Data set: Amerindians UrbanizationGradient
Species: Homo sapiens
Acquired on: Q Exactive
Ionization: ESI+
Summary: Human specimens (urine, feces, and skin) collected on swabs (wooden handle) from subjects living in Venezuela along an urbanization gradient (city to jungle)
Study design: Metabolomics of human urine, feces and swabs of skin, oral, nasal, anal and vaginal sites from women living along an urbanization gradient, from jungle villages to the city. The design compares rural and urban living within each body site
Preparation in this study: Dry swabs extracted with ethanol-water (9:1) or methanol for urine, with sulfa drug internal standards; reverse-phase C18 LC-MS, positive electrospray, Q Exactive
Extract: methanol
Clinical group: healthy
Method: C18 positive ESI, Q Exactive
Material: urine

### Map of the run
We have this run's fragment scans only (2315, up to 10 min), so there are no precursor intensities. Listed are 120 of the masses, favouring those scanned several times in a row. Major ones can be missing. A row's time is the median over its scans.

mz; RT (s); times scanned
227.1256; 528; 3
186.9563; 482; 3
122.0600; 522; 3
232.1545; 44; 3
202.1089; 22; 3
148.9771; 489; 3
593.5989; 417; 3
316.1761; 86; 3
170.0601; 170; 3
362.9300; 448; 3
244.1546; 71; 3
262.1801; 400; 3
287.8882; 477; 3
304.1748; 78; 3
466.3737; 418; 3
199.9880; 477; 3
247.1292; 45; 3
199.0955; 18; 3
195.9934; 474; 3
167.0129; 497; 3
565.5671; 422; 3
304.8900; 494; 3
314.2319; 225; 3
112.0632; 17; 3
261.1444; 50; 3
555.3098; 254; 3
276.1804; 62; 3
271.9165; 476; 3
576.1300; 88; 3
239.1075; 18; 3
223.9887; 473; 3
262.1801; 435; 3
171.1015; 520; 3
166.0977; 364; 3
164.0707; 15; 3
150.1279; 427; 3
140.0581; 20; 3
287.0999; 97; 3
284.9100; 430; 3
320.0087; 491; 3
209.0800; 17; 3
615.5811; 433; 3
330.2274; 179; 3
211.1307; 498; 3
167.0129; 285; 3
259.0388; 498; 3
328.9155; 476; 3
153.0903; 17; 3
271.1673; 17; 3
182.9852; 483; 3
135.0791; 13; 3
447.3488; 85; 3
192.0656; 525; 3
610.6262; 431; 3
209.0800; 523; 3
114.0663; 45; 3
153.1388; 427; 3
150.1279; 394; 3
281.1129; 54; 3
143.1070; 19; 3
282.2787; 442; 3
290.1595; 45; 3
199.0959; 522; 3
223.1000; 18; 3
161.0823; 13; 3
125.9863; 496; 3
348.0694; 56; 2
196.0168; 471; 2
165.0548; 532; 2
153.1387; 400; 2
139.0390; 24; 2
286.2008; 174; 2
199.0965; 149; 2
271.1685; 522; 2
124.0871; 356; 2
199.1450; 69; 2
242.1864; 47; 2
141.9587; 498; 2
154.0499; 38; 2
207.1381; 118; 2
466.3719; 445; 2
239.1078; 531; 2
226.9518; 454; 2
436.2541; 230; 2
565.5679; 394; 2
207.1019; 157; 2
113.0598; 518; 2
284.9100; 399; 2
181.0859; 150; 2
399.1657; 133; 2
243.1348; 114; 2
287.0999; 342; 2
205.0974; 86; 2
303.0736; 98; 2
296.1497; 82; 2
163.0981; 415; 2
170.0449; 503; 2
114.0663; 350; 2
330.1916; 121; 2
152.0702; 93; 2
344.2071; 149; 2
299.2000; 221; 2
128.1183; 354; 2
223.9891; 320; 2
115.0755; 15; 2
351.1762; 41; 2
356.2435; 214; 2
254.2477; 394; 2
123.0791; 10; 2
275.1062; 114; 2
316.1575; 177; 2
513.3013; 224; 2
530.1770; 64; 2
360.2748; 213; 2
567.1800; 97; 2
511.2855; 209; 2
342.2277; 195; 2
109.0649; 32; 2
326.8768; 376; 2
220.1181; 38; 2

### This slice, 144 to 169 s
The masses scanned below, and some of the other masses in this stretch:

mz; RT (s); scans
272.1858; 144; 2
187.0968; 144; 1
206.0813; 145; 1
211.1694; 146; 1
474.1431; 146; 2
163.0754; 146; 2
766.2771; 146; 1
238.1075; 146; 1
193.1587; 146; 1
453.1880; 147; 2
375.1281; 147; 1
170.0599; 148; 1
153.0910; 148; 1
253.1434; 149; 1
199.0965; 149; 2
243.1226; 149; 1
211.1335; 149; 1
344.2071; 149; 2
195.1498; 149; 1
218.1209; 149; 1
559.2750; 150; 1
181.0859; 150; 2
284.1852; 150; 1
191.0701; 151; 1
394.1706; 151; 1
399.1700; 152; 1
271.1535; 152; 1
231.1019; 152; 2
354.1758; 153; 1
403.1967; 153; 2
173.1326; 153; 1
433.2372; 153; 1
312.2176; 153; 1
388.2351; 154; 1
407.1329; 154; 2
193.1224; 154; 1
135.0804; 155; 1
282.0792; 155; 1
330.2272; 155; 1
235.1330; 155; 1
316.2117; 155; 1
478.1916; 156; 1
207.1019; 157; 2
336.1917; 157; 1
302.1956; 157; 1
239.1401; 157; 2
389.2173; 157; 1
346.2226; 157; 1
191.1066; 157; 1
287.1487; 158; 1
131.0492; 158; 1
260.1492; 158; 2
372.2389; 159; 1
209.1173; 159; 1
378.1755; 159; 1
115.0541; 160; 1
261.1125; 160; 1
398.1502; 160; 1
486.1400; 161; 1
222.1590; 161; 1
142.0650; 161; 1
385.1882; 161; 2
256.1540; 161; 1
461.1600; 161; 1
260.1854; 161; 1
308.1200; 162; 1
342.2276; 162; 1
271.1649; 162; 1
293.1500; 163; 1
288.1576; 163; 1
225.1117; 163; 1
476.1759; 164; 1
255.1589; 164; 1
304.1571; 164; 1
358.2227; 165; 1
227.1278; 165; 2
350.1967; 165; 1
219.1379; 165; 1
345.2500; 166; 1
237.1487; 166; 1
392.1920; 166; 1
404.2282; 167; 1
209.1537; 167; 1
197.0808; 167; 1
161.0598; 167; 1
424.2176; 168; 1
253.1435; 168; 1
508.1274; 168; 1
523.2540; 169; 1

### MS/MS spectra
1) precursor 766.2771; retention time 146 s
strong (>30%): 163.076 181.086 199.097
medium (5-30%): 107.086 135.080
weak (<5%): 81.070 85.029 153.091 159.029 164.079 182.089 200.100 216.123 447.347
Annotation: Best ion formula, uncertain: C32H48NO20+.
Peak assignments: 107.086 C8H11+; 135.080 C9H11O+; 163.076 C10H11O2+; 181.086 C10H13O3+; 199.097 C10H15O4+

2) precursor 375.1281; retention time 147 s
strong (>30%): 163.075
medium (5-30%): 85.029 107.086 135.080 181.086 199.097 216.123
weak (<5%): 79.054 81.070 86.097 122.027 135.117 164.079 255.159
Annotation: Likely formula C16H22O10 ([M+H]+, ion C16H23O10+).
Peak assignments: 85.029 C4H5O2+; 107.086 C8H11+; 135.080 C9H11O+; 163.075 C10H11O2+; 181.086 C10H13O3+; 199.097 C10H15O4+

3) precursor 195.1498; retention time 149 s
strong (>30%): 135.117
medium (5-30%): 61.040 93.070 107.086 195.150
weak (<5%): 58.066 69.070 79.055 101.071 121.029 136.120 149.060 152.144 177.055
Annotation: The ion is C11H19N2O+.
Peak assignments: 69.070 C5H9+; 93.070 C7H9+; 107.086 C8H11+ (C3H8N2O lost); 135.117 C10H15+ (CH4N2O lost); 195.150 C11H19N2O+ (precursor)

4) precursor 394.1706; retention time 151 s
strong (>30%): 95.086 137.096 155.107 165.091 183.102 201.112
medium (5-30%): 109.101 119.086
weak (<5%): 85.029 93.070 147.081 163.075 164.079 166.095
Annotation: Likely formula C16H24O10 ([M+NH4]+, ion C16H28NO10+).
Peak assignments: 95.086 C7H11+; 109.101 C8H13+; 119.086 C9H11+; 137.096 C9H13O+; 155.107 C9H15O2+; 165.091 C10H13O2+; 183.102 C10H15O3+; 201.112 C10H17O4+

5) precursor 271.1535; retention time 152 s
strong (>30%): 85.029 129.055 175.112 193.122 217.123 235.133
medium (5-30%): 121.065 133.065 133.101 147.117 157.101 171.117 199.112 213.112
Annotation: The ion is C14H23O5+.
Peak assignments: 85.029 C4H5O2+; 121.065 C8H9O+; 129.055 C6H9O3+; 133.065 C9H9O+; 133.101 C10H13+; 147.117 C11H15+; 157.101 C12H13+; 171.117 C13H15+; 175.112 C12H15O+; 193.122 C12H17O2+ (C2H6O3 lost); 199.112 C14H15O+; 213.112 C11H17O4+ (C3H6O lost); 217.123 C14H17O2+ (3 H2O lost); 235.133 C14H19O3+ (2 H2O lost)

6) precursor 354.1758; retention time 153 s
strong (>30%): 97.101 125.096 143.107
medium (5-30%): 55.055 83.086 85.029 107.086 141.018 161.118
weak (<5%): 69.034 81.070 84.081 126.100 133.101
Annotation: Likely formula C14H24O9 ([M+NH4]+, ion C14H28NO9+).
Peak assignments: 55.055 C4H7+; 69.034 C4H5O+; 83.086 C6H11+; 85.029 C4H5O2+; 97.101 C7H13+; 107.086 C8H11+; 125.096 C8H13O+; 141.018 C6H5O4+; 143.107 C8H15O2+; 161.118 C8H17O3+

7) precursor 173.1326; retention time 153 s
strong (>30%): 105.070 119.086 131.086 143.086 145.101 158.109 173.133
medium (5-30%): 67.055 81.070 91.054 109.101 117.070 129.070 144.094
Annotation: The ion is C13H17+.
Peak assignments: 67.055 C5H7+; 81.070 C6H9+ (C7H8 lost); 91.054 C7H7+ (C6H10 lost); 105.070 C8H9+ (C5H8 lost); 109.101 C8H13+ (C5H4 lost); 117.070 C9H9+ (C4H8 lost); 119.086 C9H11+ (C4H6 lost); 129.070 C10H9+ (C3H8 lost); 131.086 C10H11+ (C3H6 lost); 143.086 C11H11+ (C2H6 lost); 144.094 C11H12+•; 145.101 C11H13+ (C2H4 lost); 158.109 C12H14+•; 173.133 C13H17+ (precursor)
Possible structures (probability): 1,1,6-Trimethyl-1,2-dihydronaphthalene, Cc1ccc2c(c1)C=CCC2(C)C as [M+H]+ 19%; 4,6,7-trimethyl-1,2,3,4-tetrahydronaphthalen-1-ol, Cc1cc2c(cc1C)C(O)CCC2C as [M+H-H2O]+ 9%; 2,2,4,7-tetramethyl-1,3-dihydroinden-1-ol, Cc1ccc(C)c2c1CC(C)(C)C2O as [M+H-H2O]+ 5%; other 67%

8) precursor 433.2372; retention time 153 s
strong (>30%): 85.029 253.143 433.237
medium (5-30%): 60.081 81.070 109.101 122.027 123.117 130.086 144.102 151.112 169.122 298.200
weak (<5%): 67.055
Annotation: Likely formula C20H36N2O6S ([M+H]+, ion C20H37N2O6S+).
Peak assignments: 60.081 C3H10N+; 67.055 C5H7+; 81.070 C6H9+; 85.029 C4H5O2+; 109.101 C8H13+; 122.027 C3H8NO2S+; 123.117 C9H15+; 130.086 C6H12NO2+; 144.102 C7H14NO2+; 151.112 C10H15O+; 169.122 C10H17O2+; 253.143 C14H21O4+; 298.200 C16H28NO4+; 433.237 C20H37N2O6S+ (precursor)
Possible structures for C20H36N2O6S [M+H]+ (probability): CCCCCC=CC(CC(=O)OC(CC(=O)[O-])C[N+](C)(C)C)SCC(N)C(=O)O (in silico) 14%; CCCCCC=CC(CC(=O)OC(CCC(=O)[O-])[N+](C)(C)C)SCC(N)C(=O)O (in silico) 3%; other 83%

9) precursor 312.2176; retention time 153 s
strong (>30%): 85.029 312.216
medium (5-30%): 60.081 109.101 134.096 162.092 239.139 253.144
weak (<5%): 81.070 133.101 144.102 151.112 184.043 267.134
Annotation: Level 3: CAR 10:2 | C17H29NO4 | [M+H]+.
Peak assignments: 60.081 C3H10N+; 81.070 C6H9+; 85.029 C4H5O2+; 109.101 C8H13+; 133.101 C10H13+; 134.096 C9H12N+; 151.112 C10H15O+; 162.092 C10H12NO+; 253.144 C14H21O4+ (C3H9N lost); 312.216 C17H30NO4+ (precursor)

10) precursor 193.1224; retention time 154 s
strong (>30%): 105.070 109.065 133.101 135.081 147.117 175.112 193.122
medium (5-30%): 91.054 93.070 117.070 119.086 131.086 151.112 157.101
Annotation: The ion is C12H17O2+. Possibly formed in the source.
Peak assignments: 91.054 C7H7+; 93.070 C7H9+; 105.070 C8H9+ (C4H8O2 lost); 109.065 C7H9O+ (C5H8O lost); 117.070 C9H9+ (C3H8O2 lost); 119.086 C9H11+ (C3H6O2 lost); 131.086 C10H11+ (C2H6O2 lost); 133.101 C10H13+ (C2H4O2 lost); 135.081 C9H11O+ (C3H6O lost); 147.117 C11H15+ (CH2O2 lost); 151.112 C10H15O+ (C2H2O lost); 157.101 C12H13+ (2 H2O lost); 175.112 C12H15O+ (H2O lost); 193.122 C12H17O2+ (precursor)

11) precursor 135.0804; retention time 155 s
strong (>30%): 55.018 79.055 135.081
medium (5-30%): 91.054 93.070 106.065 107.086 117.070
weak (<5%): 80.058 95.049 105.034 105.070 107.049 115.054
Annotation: The ion is C9H11O+.
Peak assignments: 55.018 C3H3O+ (C6H8 lost); 79.055 C6H7+ (C3H4O lost); 91.054 C7H7+ (C2H4O lost); 93.070 C7H9+ (C2H2O lost); 95.049 C6H7O+ (C3H4 lost); 105.034 C7H5O+ (C2H6 lost); 105.070 C8H9+ (CH2O lost); 107.049 C7H7O+ (C2H4 lost); 107.086 C8H11+ (CO lost); 117.070 C9H9+ (H2O lost); 135.081 C9H11O+ (precursor)

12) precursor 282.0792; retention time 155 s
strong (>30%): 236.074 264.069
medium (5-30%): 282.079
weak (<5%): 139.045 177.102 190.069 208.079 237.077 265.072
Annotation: Best ion formula, uncertain: C13H16NO4S+.
Peak assignments: 236.074 C12H14NO2S+ (CH2O2 lost); 264.069 C13H14NO3S+ (H2O lost); 282.079 C13H16NO4S+ (precursor)

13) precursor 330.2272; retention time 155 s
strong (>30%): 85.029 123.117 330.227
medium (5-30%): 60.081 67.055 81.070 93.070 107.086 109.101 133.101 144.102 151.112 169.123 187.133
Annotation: Lipid: CAR 10:1;O (C17H31NO5, [M+H]+).
Peak assignments: 60.081 C3H10N+; 67.055 C5H7+; 81.070 C6H9+; 85.029 C4H5O2+; 93.070 C7H9+; 107.086 C8H11+; 109.101 C8H13+; 123.117 C9H15+; 133.101 C10H13+; 144.102 C7H14NO2+; 151.112 C10H15O+; 169.123 C10H17O2+; 187.133 C10H19O3+; 330.227 C17H32NO5+ (precursor)

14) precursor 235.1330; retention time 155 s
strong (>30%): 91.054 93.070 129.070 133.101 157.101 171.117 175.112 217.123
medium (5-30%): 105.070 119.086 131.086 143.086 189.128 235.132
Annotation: The ion is C14H19O3+.
Peak assignments: 91.054 C7H7+; 93.070 C7H9+; 105.070 C8H9+; 119.086 C9H11+; 129.070 C10H9+; 131.086 C10H11+; 133.101 C10H13+; 143.086 C11H11+ (C3H8O3 lost); 157.101 C12H13+ (C2H6O3 lost); 171.117 C13H15+ (CH2O2 + H2O lost); 175.112 C12H15O+ (C2H4O2 lost); 189.128 C13H17O+ (CH2O2 lost); 217.123 C14H17O2+ (H2O lost); 235.132 C14H19O3+ (precursor)

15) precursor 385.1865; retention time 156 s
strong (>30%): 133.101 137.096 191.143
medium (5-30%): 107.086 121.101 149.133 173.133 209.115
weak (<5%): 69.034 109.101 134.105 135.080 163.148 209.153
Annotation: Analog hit: a known compound | CC(=O)CCC1=C(C)C(OC2OC(CO)C(O)C(O)C2O)C(O)CC1(C)C | [M+H-H2O]+ | delta +13.9793 | +O -H2. 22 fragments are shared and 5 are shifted. That gives C19H29O8+. The link is tentative.
Peak assignments: 107.086 C8H11+; 109.101 C8H13+; 121.101 C9H13+; 133.101 C10H13+; 135.080 C9H11O+; 137.096 C9H13O+; 149.133 C11H17+; 163.148 C12H19+; 173.133 C13H17+; 191.143 C13H19O+; 209.153 C13H21O2+

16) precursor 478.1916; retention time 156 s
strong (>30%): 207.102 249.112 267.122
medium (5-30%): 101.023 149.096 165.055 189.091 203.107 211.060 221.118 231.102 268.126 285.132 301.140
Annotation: Likely formula C20H28O12 ([M+NH4]+, ion C20H32NO12+).
Peak assignments: 101.023 C4H5O3+; 149.096 C10H13O+; 165.055 C9H9O3+; 189.091 C12H13O2+; 203.107 C13H15O2+; 207.102 C12H15O3+; 211.060 C10H11O5+; 221.118 C13H17O3+; 231.102 C14H15O3+; 249.112 C14H17O4+; 267.122 C14H19O5+

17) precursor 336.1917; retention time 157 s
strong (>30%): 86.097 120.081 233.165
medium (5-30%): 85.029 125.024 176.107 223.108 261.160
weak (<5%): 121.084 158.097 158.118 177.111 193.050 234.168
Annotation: Likely formula C17H25N3O4 ([M+H]+, ion C17H26N3O4+). Likely class: Polypeptides.
Peak assignments: 85.029 C4H5O2+; 86.097 C5H12N+; 120.081 C8H10N+; 125.024 C6H5O3+; 176.107 C11H14NO+; 223.108 C11H15N2O3+; 233.165 C14H21N2O+; 261.160 C15H21N2O2+ (C2H5NO2 lost)
Possible structures for C17H25N3O4 [M+H]+ (probability): Ile-Phe-Gly, CCC(C)C(N)C(=O)NC(Cc1ccccc1)C(=O)NCC(=O)O 48%; other 52%

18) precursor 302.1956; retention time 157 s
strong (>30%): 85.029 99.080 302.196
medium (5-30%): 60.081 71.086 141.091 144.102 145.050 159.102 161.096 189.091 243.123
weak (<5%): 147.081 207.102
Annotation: acylcarnitine; CAR 8:1;O; C15H27NO5; [M+H]+. Only the carbons, unsaturation and extra oxygens of the chain are known.
Peak assignments: 60.081 C3H10N+; 71.086 C5H11+; 85.029 C4H5O2+; 99.080 C6H11O+; 141.091 C8H13O2+; 144.102 C7H14NO2+; 145.050 C6H9O4+; 147.081 C10H11O+; 159.102 C8H15O3+; 161.096 C11H13O+; 189.091 C12H13O2+; 207.102 C12H15O3+; 243.123 C12H19O5+ (C3H9N lost); 302.196 C15H28NO5+ (precursor)

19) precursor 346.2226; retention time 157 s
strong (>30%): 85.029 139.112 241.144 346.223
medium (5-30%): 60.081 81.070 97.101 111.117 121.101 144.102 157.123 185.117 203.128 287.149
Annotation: Fragments are those of a acylcarnitine. Mass fits CAR 10:1;O2, C17H31NO6, as [M+H]+. The places of the oxygens and of any double bond are not determined.
Peak assignments: 60.081 C3H10N+; 81.070 C6H9+; 85.029 C4H5O2+; 97.101 C7H13+; 111.117 C8H15+; 121.101 C9H13+; 139.112 C9H15O+; 144.102 C7H14NO2+; 157.123 C9H17O2+; 185.117 C10H17O3+; 203.128 C10H19O4+; 241.144 C13H21O4+; 287.149 C14H23O6+ (C3H9N lost); 346.223 C17H32NO6+ (precursor)

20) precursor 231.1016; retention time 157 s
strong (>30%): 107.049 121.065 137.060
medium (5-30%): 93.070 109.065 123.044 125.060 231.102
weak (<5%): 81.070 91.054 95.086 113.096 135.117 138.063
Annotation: [M+H]+, C14H14O3, Oc1ccc(CCc2cc(O)cc(O)c2)cc1, Dihydroresveratrol [level 2] Stereochemistry is not determined.
Peak assignments: 107.049 C7H7O+ hydroxybenzyl; 121.065 C8H9O+; 125.060 C7H9O2+; 137.060 C8H9O2+ (C6H6O lost); 231.102 C14H15O3+ (precursor)

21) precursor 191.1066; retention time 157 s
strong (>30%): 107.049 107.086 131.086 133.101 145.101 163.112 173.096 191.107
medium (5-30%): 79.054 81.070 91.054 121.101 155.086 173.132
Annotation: The ion is C12H15O2+.
Peak assignments: 79.054 C6H7+; 81.070 C6H9+; 91.054 C7H7+; 107.049 C7H7O+ (C5H8O lost); 107.086 C8H11+ (C4H4O2 lost); 121.101 C9H13+ (C3H2O2 lost); 131.086 C10H11+ (C2H4O2 lost); 133.101 C10H13+ (C2H2O2 lost); 145.101 C11H13+ (CH2O2 lost); 155.086 C12H11+ (2 H2O lost); 163.112 C11H15O+ (CO lost); 173.096 C12H13O+ (H2O lost); 191.107 C12H15O2+ (precursor)

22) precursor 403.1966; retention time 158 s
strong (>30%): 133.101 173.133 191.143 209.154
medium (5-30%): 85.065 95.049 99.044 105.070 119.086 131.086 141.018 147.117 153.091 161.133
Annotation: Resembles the [M+H-H2O]+ spectrum of a known compound (CC(=O)CCC1=C(C)C(OC2OC(CO)C(O)C(O)C2O)C(O)CC1(C)C, m/z 371.2064); the precursor differs by +O2. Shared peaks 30, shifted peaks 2. Ion formula C19H31O9+. The scaffold is a hypothesis.
Peak assignments: 95.049 C6H7O+; 105.070 C8H9+; 119.086 C9H11+; 131.086 C10H11+; 133.101 C10H13+; 141.018 C6H5O4+; 147.117 C11H15+; 153.091 C9H13O2+; 173.133 C13H17+; 191.143 C13H19O+; 209.154 C13H21O2+

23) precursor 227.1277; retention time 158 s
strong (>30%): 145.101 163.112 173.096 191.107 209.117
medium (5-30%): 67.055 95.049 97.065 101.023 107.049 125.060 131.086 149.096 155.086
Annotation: Likely formula C12H18O4 ([M+H]+, ion C12H19O4+).
Peak assignments: 67.055 C5H7+; 95.049 C6H7O+; 97.065 C6H9O+; 101.023 C4H5O3+; 107.049 C7H7O+; 125.060 C7H9O2+; 131.086 C10H11+; 145.101 C11H13+; 149.096 C10H13O+ (C2H6O3 lost); 155.086 C12H11+; 163.112 C11H15O+ (CH2O2 + H2O lost); 173.096 C12H13O+ (3 H2O lost); 191.107 C12H15O2+ (2 H2O lost); 209.117 C12H17O3+ (H2O lost)

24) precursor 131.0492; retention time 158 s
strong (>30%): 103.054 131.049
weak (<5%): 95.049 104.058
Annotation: The ion is C9H7O+.
Peak assignments: 103.054 C8H7+ (CO lost); 131.049 C9H7O+ (precursor)

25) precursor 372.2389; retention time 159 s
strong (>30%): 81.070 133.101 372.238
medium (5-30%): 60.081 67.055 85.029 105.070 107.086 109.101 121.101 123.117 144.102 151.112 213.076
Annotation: acylcarnitine; CAR 12:2;O2; C19H33NO6; [M+H]+. The places of the oxygens and of any double bond are not determined.
Peak assignments: 60.081 C3H10N+; 67.055 C5H7+; 81.070 C6H9+; 85.029 C4H5O2+; 105.070 C8H9+; 107.086 C8H11+; 109.101 C8H13+; 121.101 C9H13+; 123.117 C9H15+; 133.101 C10H13+; 144.102 C7H14NO2+; 151.112 C10H15O+; 213.076 C10H13O5+; 372.238 C19H34NO6+ (precursor)

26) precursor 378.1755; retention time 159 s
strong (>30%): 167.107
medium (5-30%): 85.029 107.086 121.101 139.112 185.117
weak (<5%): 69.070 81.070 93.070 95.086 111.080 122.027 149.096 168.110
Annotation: Likely formula C16H24O9 ([M+NH4]+, ion C16H28NO9+).
Peak assignments: 81.070 C6H9+; 85.029 C4H5O2+; 93.070 C7H9+; 95.086 C7H11+; 107.086 C8H11+; 111.080 C7H11O+; 121.101 C9H13+; 139.112 C9H15O+; 167.107 C10H15O2+; 185.117 C10H17O3+

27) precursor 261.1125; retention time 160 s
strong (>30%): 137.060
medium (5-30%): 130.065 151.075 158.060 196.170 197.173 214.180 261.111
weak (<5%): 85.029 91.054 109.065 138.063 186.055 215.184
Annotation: Likely formula C15H16O4 ([M+H]+, ion C15H17O4+). Likely class: Stilbenes.
Peak assignments: 85.029 C4H5O2+; 137.060 C8H9O2+; 151.075 C9H11O2+; 261.111 C15H17O4+ (precursor)

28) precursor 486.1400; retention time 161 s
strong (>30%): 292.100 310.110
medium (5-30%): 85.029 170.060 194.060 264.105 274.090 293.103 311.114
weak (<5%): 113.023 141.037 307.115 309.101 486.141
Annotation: Fragments with one fitting formula: 85.029 C4H5O2+. Ranked ion formulas (unconfirmed): C25H28NO5S2+ 0.17.

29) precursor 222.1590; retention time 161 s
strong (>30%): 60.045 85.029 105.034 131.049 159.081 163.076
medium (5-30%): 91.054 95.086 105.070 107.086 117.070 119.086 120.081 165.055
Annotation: Fragments with one fitting formula: 120.081 C8H10N+, 119.086 C9H11+, 117.070 C9H9+, 107.086 C8H11+, 105.070 C8H9+, 95.086 C7H11+, 91.054 C7H7+, 60.045 C2H6NO+. Possible markers: 120.081 (phenylalanine immonium), 91.054 (benzyl or tropylium).

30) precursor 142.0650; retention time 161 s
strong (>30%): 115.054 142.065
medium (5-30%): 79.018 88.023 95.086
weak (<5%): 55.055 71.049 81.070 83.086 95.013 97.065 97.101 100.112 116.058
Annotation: The ion is C10H8N+. Possibly formed in the source.
Peak assignments: 115.054 C9H7+ (HCN lost); 142.065 C10H8N+ (precursor)

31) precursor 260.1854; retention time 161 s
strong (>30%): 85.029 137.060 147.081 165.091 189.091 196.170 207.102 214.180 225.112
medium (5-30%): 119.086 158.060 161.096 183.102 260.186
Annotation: The ion is C13H26NO4+.
Peak assignments: 85.029 C4H5O2+; 119.086 C9H11+; 137.060 C8H9O2+; 147.081 C10H11O+; 161.096 C11H13O+; 165.091 C10H13O2+; 183.102 C10H15O3+; 196.170 C12H22NO+ (CH2O2 + H2O lost); 214.180 C12H24NO2+ (CH2O2 lost); 260.186 C13H26NO4+ (precursor)

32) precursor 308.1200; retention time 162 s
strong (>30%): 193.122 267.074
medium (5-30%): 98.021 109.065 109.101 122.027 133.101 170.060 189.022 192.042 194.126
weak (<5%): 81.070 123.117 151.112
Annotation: Fragments with one fitting formula: 109.065 C7H9O+.

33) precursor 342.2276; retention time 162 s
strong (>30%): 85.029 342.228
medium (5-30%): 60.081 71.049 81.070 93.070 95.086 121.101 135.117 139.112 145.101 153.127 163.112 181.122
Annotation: Fragments are those of a acylcarnitine. Mass fits CAR 11:2;O, C18H31NO5, as [M+H]+.
Peak assignments: 60.081 C3H10N+; 71.049 C4H7O+; 81.070 C6H9+; 85.029 C4H5O2+; 93.070 C7H9+; 95.086 C7H11+; 121.101 C9H13+; 135.117 C10H15+; 139.112 C9H15O+; 145.101 C11H13+; 153.127 C10H17O+; 163.112 C11H15O+; 181.122 C11H17O2+; 342.228 C18H32NO5+ (precursor)

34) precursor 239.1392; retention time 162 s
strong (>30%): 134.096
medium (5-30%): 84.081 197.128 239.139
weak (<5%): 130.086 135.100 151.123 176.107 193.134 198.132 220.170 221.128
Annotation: Likely formula C12H18N2O3 ([M+H]+, ion C12H19N2O3+).
Peak assignments: 84.081 C5H10N+; 130.086 C6H12NO2+; 134.096 C9H12N+; 197.128 C10H17N2O2+ (C2H2O lost); 239.139 C12H19N2O3+ (precursor)
Possible structures for C12H18N2O3 [M+H]+ (probability): CC(=O)NC(CCCCn1cccc1)C(=O)O (in silico) 13%; CC(=O)c1cccn1CCCCC(N)C(=O)O (in silico) 6%; other 81%

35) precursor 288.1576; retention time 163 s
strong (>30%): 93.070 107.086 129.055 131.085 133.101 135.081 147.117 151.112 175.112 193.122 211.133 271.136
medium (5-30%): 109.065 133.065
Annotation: Fragments with one fitting formula: 151.112 C10H15O+, 147.117 C11H15+, 135.081 C9H11O+, 133.101 C10H13+, 131.085 C10H11+, 129.055 C6H9O3+, 109.065 C7H9O+, 107.086 C8H11+, 93.070 C7H9+.

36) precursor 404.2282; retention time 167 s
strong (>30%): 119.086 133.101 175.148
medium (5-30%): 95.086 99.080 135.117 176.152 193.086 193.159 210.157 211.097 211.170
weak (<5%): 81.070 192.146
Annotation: Likely formula C19H30O8 ([M+NH4]+, ion C19H34NO8+).
Peak assignments: 95.086 C7H11+; 99.080 C6H11O+; 119.086 C9H11+; 133.101 C10H13+; 135.117 C10H15+; 175.148 C13H19+; 193.086 C11H13O3+; 193.159 C13H21O+; 211.097 C11H15O4+; 211.170 C13H23O2+

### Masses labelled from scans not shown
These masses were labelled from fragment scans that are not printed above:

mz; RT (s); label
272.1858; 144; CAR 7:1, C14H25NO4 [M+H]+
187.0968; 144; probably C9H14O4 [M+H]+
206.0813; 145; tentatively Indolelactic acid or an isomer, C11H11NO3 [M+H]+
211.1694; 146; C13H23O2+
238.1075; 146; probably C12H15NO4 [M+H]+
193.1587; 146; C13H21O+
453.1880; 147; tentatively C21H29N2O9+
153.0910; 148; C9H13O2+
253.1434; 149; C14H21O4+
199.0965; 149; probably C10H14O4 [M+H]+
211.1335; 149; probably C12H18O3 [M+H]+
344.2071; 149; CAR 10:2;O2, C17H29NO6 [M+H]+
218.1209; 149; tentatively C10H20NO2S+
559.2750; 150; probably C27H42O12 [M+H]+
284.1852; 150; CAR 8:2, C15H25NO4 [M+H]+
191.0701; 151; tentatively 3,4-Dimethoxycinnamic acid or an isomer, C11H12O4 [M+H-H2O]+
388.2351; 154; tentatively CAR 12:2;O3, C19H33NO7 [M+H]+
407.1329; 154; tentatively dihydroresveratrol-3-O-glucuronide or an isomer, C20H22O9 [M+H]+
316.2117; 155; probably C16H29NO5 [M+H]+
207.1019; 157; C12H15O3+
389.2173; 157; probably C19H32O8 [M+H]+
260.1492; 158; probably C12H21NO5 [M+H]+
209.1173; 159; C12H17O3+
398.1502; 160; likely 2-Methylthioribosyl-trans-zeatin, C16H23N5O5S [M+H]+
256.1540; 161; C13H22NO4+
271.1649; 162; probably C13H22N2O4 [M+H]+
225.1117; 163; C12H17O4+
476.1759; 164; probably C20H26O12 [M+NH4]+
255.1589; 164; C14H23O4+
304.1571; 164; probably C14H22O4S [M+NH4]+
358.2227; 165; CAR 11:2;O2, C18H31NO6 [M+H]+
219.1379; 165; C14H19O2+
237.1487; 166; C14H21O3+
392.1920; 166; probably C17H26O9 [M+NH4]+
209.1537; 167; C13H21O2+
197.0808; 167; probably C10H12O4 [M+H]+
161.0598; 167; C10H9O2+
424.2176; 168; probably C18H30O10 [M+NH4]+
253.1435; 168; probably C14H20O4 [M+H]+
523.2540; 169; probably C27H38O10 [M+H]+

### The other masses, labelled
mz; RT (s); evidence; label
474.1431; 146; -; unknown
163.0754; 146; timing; probably [M+H-2H2O]+ of the molecule that gives 199.0965 (C10H14O4)
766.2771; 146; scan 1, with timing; probably [2M+NH4]+ of the molecule that gives 375.1281 (C16H22O10)
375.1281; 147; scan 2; probably C16H22O10 [M+H]+
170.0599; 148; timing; probably [M+H-2H2O]+ of the molecule that gives 206.0813 (tentatively Indolelactic acid or an isomer)
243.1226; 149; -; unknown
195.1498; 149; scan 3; C11H19N2O+
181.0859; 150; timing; probably [M+H-H2O]+ of the molecule that gives 199.0965 (C10H14O4)
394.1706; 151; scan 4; probably C16H24O10 [M+NH4]+
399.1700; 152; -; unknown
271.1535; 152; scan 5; C14H23O5+
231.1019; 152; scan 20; putatively Dihydroresveratrol, C14H14O3 [M+H]+
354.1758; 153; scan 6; probably C14H24O9 [M+NH4]+
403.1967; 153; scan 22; C19H31O9+
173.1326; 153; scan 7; C13H17+
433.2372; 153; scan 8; probably C20H36N2O6S [M+H]+
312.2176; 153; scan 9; CAR 10:2, C17H29NO4 [M+H]+
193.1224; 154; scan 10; C12H17O2+
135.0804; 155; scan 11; C9H11O+
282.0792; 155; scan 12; tentatively C13H16NO4S+
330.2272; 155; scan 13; CAR 10:1;O, C17H31NO5 [M+H]+
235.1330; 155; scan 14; C14H19O3+
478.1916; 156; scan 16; probably C20H28O12 [M+NH4]+
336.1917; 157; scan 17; probably C17H25N3O4 [M+H]+
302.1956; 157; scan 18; CAR 8:1;O, C15H27NO5 [M+H]+
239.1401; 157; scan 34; probably C12H18N2O3 [M+H]+
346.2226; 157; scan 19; CAR 10:1;O2, C17H31NO6 [M+H]+
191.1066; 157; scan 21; C12H15O2+
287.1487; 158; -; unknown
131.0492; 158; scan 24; C9H7O+
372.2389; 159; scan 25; CAR 12:2;O2, C19H33NO6 [M+H]+
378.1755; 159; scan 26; probably C16H24O9 [M+NH4]+
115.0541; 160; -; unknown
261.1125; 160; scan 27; probably C15H16O4 [M+H]+
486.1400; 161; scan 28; unknown
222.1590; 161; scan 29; unknown
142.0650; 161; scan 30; probably C10H8N+
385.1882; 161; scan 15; C19H29O8+
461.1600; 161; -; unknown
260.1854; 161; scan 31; C13H26NO4+
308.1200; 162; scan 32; unknown
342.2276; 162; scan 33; CAR 11:2;O, C18H31NO5 [M+H]+
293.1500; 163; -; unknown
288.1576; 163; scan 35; unknown
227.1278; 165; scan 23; probably C12H18O4 [M+H]+
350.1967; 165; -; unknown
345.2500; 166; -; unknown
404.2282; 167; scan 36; probably C19H30O8 [M+NH4]+
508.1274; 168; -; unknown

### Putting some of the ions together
- At 145 s, 2 masses probably come from one molecule, tentatively Indolelactic acid or an isomer (C11H11NO3): 206.0813 [M+H]+ and 170.0599 [M+H-2H2O]+.
- At 147 s, 2 masses probably come from one molecule, C16H22O10: 375.1281 [M+H]+ and 766.2771 [2M+NH4]+.
- At 149 s, 3 masses probably come from one molecule, C10H14O4: 199.0965 [M+H]+, 181.0859 [M+H-H2O]+ and 163.0754 [M+H-2H2O]+.